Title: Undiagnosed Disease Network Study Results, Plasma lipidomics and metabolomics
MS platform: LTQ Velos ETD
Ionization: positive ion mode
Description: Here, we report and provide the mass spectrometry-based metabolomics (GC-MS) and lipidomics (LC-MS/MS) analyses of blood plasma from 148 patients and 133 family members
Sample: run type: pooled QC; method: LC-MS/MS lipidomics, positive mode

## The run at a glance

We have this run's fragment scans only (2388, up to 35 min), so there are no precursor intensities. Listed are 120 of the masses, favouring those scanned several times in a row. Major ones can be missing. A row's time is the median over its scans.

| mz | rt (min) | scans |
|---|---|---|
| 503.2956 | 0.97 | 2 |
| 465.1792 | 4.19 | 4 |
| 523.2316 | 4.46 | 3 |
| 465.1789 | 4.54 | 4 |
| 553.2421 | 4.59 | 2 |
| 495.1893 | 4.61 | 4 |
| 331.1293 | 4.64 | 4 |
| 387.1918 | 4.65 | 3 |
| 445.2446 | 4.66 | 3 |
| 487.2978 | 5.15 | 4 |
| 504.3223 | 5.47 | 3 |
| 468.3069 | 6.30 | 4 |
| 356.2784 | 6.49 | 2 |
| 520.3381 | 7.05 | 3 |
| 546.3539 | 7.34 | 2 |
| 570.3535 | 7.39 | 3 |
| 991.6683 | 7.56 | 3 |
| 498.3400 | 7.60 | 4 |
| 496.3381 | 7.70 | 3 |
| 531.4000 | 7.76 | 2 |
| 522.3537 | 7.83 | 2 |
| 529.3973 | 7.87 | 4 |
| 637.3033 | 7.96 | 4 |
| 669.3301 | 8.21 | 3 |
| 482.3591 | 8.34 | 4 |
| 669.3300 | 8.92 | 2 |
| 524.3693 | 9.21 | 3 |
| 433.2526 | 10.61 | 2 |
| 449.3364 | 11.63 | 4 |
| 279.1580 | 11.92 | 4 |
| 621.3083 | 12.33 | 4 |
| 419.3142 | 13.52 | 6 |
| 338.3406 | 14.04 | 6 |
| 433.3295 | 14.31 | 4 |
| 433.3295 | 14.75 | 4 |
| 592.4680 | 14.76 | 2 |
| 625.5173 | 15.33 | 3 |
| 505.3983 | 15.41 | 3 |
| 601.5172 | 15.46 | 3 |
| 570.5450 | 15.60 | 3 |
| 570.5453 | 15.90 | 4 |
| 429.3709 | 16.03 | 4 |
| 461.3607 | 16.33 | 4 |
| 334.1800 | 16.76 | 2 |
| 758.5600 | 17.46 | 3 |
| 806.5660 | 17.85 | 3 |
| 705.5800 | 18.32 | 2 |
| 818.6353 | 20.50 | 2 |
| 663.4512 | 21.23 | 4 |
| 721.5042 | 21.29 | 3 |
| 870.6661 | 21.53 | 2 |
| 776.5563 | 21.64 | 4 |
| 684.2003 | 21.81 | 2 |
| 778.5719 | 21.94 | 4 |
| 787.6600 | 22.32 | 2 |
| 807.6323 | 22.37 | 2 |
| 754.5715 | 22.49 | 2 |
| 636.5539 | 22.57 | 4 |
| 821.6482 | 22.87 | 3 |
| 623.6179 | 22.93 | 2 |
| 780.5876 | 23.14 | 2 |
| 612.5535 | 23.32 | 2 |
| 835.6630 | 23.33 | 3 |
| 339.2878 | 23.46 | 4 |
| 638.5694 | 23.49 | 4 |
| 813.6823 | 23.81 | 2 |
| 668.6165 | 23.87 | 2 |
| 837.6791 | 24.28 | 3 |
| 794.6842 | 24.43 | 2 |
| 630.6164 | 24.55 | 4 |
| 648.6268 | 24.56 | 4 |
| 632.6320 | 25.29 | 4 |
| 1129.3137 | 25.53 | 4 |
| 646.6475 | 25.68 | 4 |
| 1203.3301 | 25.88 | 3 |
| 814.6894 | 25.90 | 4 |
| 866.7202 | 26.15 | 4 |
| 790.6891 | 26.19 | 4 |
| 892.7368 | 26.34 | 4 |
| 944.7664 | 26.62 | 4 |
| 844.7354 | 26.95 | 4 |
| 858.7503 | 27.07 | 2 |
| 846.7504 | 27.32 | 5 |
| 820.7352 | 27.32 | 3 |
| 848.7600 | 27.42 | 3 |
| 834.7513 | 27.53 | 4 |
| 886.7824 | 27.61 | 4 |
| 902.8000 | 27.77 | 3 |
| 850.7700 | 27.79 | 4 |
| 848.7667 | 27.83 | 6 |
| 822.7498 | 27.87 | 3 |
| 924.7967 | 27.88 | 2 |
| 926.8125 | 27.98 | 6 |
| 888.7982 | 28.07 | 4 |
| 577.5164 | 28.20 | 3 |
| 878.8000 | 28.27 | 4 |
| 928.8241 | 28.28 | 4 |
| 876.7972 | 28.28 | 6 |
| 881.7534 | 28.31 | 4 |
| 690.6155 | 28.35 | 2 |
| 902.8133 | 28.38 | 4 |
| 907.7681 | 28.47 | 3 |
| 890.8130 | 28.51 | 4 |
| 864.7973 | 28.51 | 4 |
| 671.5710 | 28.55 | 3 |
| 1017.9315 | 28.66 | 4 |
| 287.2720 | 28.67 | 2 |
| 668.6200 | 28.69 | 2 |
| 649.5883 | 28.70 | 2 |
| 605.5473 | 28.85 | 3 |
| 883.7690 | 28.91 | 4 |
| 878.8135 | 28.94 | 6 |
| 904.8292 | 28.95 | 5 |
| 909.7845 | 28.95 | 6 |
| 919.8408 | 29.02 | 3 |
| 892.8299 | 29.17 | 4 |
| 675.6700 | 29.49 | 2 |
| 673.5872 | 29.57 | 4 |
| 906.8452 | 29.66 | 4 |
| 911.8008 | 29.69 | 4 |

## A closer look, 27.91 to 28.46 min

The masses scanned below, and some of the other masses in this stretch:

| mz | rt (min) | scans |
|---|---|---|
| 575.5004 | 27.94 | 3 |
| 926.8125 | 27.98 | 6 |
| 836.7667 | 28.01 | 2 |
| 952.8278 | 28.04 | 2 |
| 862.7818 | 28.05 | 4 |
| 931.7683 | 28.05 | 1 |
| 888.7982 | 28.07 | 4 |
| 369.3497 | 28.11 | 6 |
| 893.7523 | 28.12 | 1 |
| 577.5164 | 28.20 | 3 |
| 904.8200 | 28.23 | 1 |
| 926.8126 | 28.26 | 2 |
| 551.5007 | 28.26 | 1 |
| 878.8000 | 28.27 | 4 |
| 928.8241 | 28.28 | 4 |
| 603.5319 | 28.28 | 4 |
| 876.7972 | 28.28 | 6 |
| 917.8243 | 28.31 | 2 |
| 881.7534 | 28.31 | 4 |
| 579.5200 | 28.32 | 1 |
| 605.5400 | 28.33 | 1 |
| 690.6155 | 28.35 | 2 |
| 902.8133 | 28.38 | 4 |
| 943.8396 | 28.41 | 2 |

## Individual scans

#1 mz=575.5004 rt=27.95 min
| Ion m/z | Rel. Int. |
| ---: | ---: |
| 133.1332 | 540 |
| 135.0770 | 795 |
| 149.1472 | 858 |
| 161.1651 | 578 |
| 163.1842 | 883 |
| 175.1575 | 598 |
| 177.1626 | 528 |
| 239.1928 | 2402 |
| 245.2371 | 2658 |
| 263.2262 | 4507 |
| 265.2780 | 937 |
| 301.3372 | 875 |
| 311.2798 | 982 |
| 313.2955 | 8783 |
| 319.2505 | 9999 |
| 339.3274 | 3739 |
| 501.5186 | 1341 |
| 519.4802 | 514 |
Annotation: Composition C37H67O4+; not identified further. A better scan would help confirm this.

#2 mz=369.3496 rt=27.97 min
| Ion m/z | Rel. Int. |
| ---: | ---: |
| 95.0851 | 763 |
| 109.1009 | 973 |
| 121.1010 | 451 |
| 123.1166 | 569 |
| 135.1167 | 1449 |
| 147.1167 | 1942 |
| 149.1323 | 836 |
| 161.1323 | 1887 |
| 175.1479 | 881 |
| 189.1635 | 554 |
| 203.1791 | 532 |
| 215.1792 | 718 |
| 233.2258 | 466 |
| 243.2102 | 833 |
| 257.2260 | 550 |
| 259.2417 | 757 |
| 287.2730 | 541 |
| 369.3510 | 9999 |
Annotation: Composition C27H45+; not identified further.
Fragment ions:
  95.0851: C7H11+
  109.1009: C8H13+
  121.1010: C9H13+
  123.1166: C9H15+
  135.1167: C10H15+
  147.1167: C11H15+
  149.1323: C11H17+
  161.1323: C12H17+
  175.1479: C13H19+
  189.1635: C14H21+
  203.1791: C15H23+
  215.1792: C16H23+
  233.2258: C17H29+
  243.2102: C18H27+
  257.2260: C19H29+
  259.2417: C19H31+
  287.2730: C21H35+
  369.3510: C27H45+ (precursor)

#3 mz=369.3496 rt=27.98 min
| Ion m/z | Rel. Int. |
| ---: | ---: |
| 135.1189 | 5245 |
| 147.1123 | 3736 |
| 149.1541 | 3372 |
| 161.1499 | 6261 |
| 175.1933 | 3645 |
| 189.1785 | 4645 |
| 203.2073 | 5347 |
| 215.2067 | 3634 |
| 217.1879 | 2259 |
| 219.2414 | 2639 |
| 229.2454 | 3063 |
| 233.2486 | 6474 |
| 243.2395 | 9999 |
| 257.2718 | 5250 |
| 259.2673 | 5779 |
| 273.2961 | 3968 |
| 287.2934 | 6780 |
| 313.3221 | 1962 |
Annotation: Composition C27H45+; not identified further. A better scan would help confirm this. Much of the strong signal is not assigned to this ion.

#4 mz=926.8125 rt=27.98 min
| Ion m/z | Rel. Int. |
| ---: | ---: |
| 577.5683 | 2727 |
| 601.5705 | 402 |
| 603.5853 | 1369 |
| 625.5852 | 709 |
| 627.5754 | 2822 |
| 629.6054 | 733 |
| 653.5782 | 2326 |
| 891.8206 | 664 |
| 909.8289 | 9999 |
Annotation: Composition C59H108NO6+; not identified further. A better scan would help confirm this. Much of the strong signal is not assigned to this ion.

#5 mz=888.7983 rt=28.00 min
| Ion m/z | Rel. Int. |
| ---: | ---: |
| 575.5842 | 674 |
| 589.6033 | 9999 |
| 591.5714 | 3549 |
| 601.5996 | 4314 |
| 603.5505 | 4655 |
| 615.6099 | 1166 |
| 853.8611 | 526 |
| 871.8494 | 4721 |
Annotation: Ion formula probably C56H106NO6+.

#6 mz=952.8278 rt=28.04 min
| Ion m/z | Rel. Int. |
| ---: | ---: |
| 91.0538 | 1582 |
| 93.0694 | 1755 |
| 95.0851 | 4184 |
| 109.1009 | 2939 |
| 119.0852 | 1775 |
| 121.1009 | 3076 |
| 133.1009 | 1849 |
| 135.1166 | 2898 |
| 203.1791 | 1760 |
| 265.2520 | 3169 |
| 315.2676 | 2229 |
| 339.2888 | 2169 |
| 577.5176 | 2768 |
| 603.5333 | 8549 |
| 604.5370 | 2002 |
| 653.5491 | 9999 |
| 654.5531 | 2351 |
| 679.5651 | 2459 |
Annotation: [M+NH4]+ of TG 58:6, C61H106O6 (rule-based lipid annotation).
Fragment ions:
  91.0538: C7H7+
  93.0694: C7H9+
  95.0851: C7H11+
  109.1009: C8H13+
  119.0852: C9H11+
  121.1009: C9H13+
  133.1009: C10H13+
  135.1166: C10H15+
  203.1791: C15H23+
  265.2520: C18H33O+
  315.2676: C22H35O+
  339.2888: C21H39O3+
  577.5176: C37H69O4+
  603.5333: C39H71O4+
  653.5491: C43H73O4+
  679.5651: C45H75O4+

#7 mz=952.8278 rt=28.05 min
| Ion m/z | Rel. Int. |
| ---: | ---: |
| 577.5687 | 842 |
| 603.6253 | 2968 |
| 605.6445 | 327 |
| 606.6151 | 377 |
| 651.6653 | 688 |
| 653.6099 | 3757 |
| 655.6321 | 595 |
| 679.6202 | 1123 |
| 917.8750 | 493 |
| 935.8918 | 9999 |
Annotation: Ion formula probably C61H110NO6+. A better scan would help confirm this. Much of the strong signal is not assigned to this ion.

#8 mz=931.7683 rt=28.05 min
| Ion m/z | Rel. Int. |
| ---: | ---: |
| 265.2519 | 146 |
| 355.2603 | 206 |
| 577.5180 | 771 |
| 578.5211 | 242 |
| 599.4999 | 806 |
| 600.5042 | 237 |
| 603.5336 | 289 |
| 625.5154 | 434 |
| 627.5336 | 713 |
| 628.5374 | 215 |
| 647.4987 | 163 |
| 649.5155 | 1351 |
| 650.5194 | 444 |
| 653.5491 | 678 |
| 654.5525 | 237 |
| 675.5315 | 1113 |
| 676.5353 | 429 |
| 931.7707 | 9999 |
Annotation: Likely formula C59H104O6 ([M+Na]+, ion C59H104NaO6+). Class: Glycerolipids.
Fragment ions:
  265.2519: C18H33O+
  355.2603: C22H36NaO2+
  577.5180: C37H69O4+
  603.5336: C39H71O4+
  627.5336: C41H71O4+
  647.4987: C41H68NaO4+
  653.5491: C43H73O4+
  675.5315: C43H72NaO4+
  931.7707: C59H104NaO6+ (precursor)

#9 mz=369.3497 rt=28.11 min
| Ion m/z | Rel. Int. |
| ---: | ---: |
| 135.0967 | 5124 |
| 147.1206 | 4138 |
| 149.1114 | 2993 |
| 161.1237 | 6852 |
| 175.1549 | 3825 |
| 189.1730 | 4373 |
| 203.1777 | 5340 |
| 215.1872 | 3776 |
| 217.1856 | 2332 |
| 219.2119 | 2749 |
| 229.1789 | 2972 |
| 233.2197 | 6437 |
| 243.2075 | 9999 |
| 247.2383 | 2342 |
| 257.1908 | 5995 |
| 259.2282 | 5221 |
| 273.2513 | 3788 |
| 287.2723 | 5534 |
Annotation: Ion formula probably C27H45+. A better scan would help confirm this. Much of the strong signal is not assigned to this ion.

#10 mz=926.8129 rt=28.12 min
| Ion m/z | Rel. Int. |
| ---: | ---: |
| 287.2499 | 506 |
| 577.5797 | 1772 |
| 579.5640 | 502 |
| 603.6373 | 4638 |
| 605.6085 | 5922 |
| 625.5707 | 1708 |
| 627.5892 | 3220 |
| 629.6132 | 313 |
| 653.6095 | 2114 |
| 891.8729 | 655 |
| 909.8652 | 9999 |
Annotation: Comes out with scan 8, and the two masses fit one molecule, C59H104O6, as [M+Na]+ there and [M+NH4]+ here. The ion is then C59H108NO6+.

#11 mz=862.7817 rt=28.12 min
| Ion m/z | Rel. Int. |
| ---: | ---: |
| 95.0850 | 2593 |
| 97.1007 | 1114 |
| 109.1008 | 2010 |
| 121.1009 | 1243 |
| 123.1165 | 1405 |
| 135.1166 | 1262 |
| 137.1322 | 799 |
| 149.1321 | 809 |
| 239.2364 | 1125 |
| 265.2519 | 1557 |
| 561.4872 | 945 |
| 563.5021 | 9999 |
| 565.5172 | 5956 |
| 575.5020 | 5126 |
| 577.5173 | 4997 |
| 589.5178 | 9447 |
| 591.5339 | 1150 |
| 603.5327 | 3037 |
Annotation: [M+NH4]+ of TG 51:2, C54H100O6 (rule-based lipid annotation). Only the total of carbons and double bonds is known.
Fragment ions:
  95.0850: C7H11+
  97.1007: C7H13+
  109.1008: C8H13+
  121.1009: C9H13+
  123.1165: C9H15+
  135.1166: C10H15+
  137.1322: C10H17+
  149.1321: C11H17+
  239.2364: C16H31O+
  265.2519: C18H33O+
  561.4872: C36H65O4+
  563.5021: C36H67O4+
  565.5172: C36H69O4+
  575.5020: C37H67O4+
  577.5173: C37H69O4+
  589.5178: C38H69O4+
  591.5339: C38H71O4+
  603.5327: C39H71O4+

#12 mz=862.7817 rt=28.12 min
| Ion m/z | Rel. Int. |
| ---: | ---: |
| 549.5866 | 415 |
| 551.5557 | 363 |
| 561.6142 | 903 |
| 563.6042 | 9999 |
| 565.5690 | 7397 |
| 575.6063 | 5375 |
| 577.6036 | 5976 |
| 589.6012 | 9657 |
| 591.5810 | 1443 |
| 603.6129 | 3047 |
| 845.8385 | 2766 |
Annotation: Composition C54H104NO6+; not identified further. A better scan would help confirm this.

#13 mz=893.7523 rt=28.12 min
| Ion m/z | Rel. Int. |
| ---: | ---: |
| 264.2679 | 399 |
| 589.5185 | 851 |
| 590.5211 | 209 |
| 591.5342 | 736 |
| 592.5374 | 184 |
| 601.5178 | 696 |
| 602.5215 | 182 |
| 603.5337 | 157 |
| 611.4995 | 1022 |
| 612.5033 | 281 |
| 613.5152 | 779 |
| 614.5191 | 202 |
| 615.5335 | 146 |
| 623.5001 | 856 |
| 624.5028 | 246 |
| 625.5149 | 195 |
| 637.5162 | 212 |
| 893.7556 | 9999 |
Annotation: Likely formula C56H102O6 ([M+Na]+, ion C56H102NaO6+). Class: Glycerolipids.
Fragment ions:
  589.5185: C38H69O4+
  591.5342: C38H71O4+
  601.5178: C39H69O4+
  603.5337: C39H71O4+
  615.5335: C40H71O4+
  623.5001: C39H68NaO4+
  637.5162: C40H70NaO4+
  893.7556: C56H102NaO6+ (precursor)

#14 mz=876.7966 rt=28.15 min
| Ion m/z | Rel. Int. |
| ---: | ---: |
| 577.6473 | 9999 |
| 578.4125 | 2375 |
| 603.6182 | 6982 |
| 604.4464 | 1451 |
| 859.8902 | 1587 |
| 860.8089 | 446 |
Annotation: Composition C55H106NO6+; not identified further. A better scan would help confirm this.

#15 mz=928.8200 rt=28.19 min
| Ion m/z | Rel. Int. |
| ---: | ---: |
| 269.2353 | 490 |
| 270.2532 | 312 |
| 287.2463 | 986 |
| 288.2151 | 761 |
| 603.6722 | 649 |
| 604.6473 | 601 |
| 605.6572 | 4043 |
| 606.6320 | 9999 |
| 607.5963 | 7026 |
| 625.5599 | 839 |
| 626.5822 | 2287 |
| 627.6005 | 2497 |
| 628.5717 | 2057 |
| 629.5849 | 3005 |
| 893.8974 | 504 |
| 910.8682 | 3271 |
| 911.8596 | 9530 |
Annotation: Ion formula probably C59H108NO6+. The selected precursor is its M+2 isotope peak.

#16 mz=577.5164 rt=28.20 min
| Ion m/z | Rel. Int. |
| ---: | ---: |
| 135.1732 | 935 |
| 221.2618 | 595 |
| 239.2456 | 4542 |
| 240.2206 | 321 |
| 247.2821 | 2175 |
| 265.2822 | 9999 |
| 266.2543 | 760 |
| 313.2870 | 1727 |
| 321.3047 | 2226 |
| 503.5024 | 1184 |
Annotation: Ion formula probably C37H69O4+. A better scan would help confirm this.

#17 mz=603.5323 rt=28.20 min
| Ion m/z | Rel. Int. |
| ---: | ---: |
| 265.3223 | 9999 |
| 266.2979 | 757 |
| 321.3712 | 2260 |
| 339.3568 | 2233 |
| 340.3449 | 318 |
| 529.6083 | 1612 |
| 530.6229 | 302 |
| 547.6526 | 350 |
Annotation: Ion formula probably C39H71O4+. A better scan would help confirm this.

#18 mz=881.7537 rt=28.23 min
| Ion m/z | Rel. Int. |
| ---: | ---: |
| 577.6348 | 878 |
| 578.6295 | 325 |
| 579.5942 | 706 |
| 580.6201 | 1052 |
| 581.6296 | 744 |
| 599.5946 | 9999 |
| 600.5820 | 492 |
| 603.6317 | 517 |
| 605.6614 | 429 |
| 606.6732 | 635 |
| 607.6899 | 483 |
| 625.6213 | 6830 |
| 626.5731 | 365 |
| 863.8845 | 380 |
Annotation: Likely formula C55H102O6 ([M+Na]+, ion C55H102NaO6+). A better scan would help confirm this.
Fragment ions:
  599.5946: C38H79O4+

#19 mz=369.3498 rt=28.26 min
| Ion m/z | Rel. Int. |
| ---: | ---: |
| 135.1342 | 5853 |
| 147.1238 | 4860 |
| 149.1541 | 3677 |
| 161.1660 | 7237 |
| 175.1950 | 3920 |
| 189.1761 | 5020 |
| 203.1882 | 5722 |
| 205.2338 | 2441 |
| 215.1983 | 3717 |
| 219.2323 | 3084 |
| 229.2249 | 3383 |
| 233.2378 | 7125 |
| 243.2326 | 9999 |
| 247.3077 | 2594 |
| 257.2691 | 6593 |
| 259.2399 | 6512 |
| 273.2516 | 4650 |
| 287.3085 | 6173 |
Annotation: Composition C27H45+; not identified further. A better scan would help confirm this. Much of the strong signal is not assigned to this ion.

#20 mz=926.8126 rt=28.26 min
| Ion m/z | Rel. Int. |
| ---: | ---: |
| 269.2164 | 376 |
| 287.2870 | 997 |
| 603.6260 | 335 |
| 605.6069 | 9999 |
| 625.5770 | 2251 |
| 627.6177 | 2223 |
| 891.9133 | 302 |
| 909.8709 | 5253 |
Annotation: Ion formula probably C59H108NO6+.

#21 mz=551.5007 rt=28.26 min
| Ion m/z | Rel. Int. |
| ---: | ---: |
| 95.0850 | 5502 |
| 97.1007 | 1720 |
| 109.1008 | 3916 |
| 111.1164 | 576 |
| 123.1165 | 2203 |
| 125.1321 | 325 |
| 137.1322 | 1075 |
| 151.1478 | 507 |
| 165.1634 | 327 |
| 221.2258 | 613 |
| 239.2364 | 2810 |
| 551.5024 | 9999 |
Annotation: Composition C35H67O4+; not identified further.
Fragment ions:
  95.0850: C7H11+
  97.1007: C7H13+
  109.1008: C8H13+
  111.1164: C8H15+
  123.1165: C9H15+
  125.1321: C9H17+
  137.1322: C10H17+
  151.1478: C11H19+
  165.1634: C12H21+
  221.2258: C16H29+
  239.2364: C16H31O+
  551.5024: C35H67O4+ (precursor)

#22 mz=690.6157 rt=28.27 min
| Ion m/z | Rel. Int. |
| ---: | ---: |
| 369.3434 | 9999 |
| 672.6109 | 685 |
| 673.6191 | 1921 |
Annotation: Ion formula probably C47H80NO2+. Much of the strong signal is not assigned to this ion.

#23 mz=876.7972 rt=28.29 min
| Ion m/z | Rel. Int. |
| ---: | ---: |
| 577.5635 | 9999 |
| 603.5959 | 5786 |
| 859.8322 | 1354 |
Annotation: Appears at about the same time as scan 18, and together they fit one molecule, C55H102O6, as [M+Na]+ there and [M+NH4]+ here. That would make the ion C55H106NO6+.

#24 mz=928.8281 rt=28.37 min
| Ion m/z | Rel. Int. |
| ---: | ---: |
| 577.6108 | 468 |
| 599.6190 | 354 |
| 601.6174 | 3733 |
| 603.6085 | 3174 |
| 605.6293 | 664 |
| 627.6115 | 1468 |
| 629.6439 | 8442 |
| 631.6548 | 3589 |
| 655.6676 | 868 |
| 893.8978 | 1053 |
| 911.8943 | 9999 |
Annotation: Ion formula probably C59H110NO6+.

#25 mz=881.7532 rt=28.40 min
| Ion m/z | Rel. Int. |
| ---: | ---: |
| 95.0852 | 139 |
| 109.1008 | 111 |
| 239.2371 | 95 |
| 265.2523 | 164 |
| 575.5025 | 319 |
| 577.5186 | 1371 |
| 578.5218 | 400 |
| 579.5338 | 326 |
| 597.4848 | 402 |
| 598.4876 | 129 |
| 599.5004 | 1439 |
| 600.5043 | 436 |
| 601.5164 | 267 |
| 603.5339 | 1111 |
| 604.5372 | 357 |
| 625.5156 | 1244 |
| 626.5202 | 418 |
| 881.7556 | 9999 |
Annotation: Likely formula C55H102O6 ([M+Na]+, ion C55H102NaO6+).
Fragment ions:
  95.0852: C7H11+
  109.1008: C8H13+
  239.2371: C16H31O+
  265.2523: C18H33O+
  575.5025: C37H67O4+
  577.5186: C37H69O4+
  579.5338: C37H71O4+
  597.4848: C37H66NaO4+
  603.5339: C39H71O4+
  625.5156: C39H70NaO4+
  881.7556: C55H102NaO6+ (precursor)

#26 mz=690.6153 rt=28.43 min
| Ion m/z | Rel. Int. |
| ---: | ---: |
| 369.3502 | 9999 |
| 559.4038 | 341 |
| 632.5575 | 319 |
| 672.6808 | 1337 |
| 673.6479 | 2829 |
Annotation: cholesteryl ester; CE 20:4; C47H76O2; [M+NH4]+.
Fragment ions:
  369.3502: C27H45+

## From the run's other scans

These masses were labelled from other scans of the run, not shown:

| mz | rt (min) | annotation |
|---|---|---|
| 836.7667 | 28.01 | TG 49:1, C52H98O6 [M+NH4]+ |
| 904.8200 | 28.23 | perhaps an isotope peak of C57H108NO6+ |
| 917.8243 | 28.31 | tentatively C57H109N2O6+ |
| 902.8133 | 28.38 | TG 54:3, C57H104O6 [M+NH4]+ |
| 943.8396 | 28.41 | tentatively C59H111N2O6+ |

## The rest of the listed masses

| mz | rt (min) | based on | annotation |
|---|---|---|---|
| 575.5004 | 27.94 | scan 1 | probably C37H67O4+ |
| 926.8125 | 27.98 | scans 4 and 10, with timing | probably [M+NH4]+ of the molecule that gives 931.7683 (C59H104O6) |
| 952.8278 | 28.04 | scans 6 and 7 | TG 58:6, C61H106O6 [M+NH4]+ |
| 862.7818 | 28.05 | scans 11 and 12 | TG 51:2, C54H100O6 [M+NH4]+ |
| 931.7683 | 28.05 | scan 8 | probably C59H104O6 [M+Na]+ |
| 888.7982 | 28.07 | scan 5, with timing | probably [M+NH4]+ of the molecule that gives 893.7523 (C56H102O6) |
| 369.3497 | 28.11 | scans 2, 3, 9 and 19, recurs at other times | C27H45+ (perhaps background, or a peak's tail) |
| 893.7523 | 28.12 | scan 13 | probably C56H102O6 [M+Na]+ |
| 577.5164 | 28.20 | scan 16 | tentatively C37H69O4+ |
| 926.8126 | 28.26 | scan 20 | tentatively C59H108NO6+ |
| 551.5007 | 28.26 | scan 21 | C35H67O4+ |
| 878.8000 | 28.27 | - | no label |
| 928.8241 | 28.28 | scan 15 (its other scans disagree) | perhaps an isotope peak of C59H108NO6+ |
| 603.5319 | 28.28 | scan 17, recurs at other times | tentatively C39H71O4+ (perhaps background, or a peak's tail) |
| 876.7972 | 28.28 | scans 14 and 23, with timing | probably [M+NH4]+ of the molecule that gives 881.7534 (C55H102O6) |
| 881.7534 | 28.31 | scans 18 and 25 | probably C55H102O6 [M+Na]+ |
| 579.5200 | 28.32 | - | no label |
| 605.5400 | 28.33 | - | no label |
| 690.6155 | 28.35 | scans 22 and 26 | CE 20:4, C47H76O2 [M+NH4]+ |

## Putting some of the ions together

- At 28.05 min, 2 masses probably come from one molecule, C59H104O6: 931.7683 [M+Na]+ and 926.8125 [M+NH4]+.
- At 28.12 min, 2 masses probably come from one molecule, C56H102O6: 893.7523 [M+Na]+ and 888.7982 [M+NH4]+.
- At 28.31 min, 2 masses probably come from one molecule, C55H102O6: 881.7534 [M+Na]+ and 876.7972 [M+NH4]+.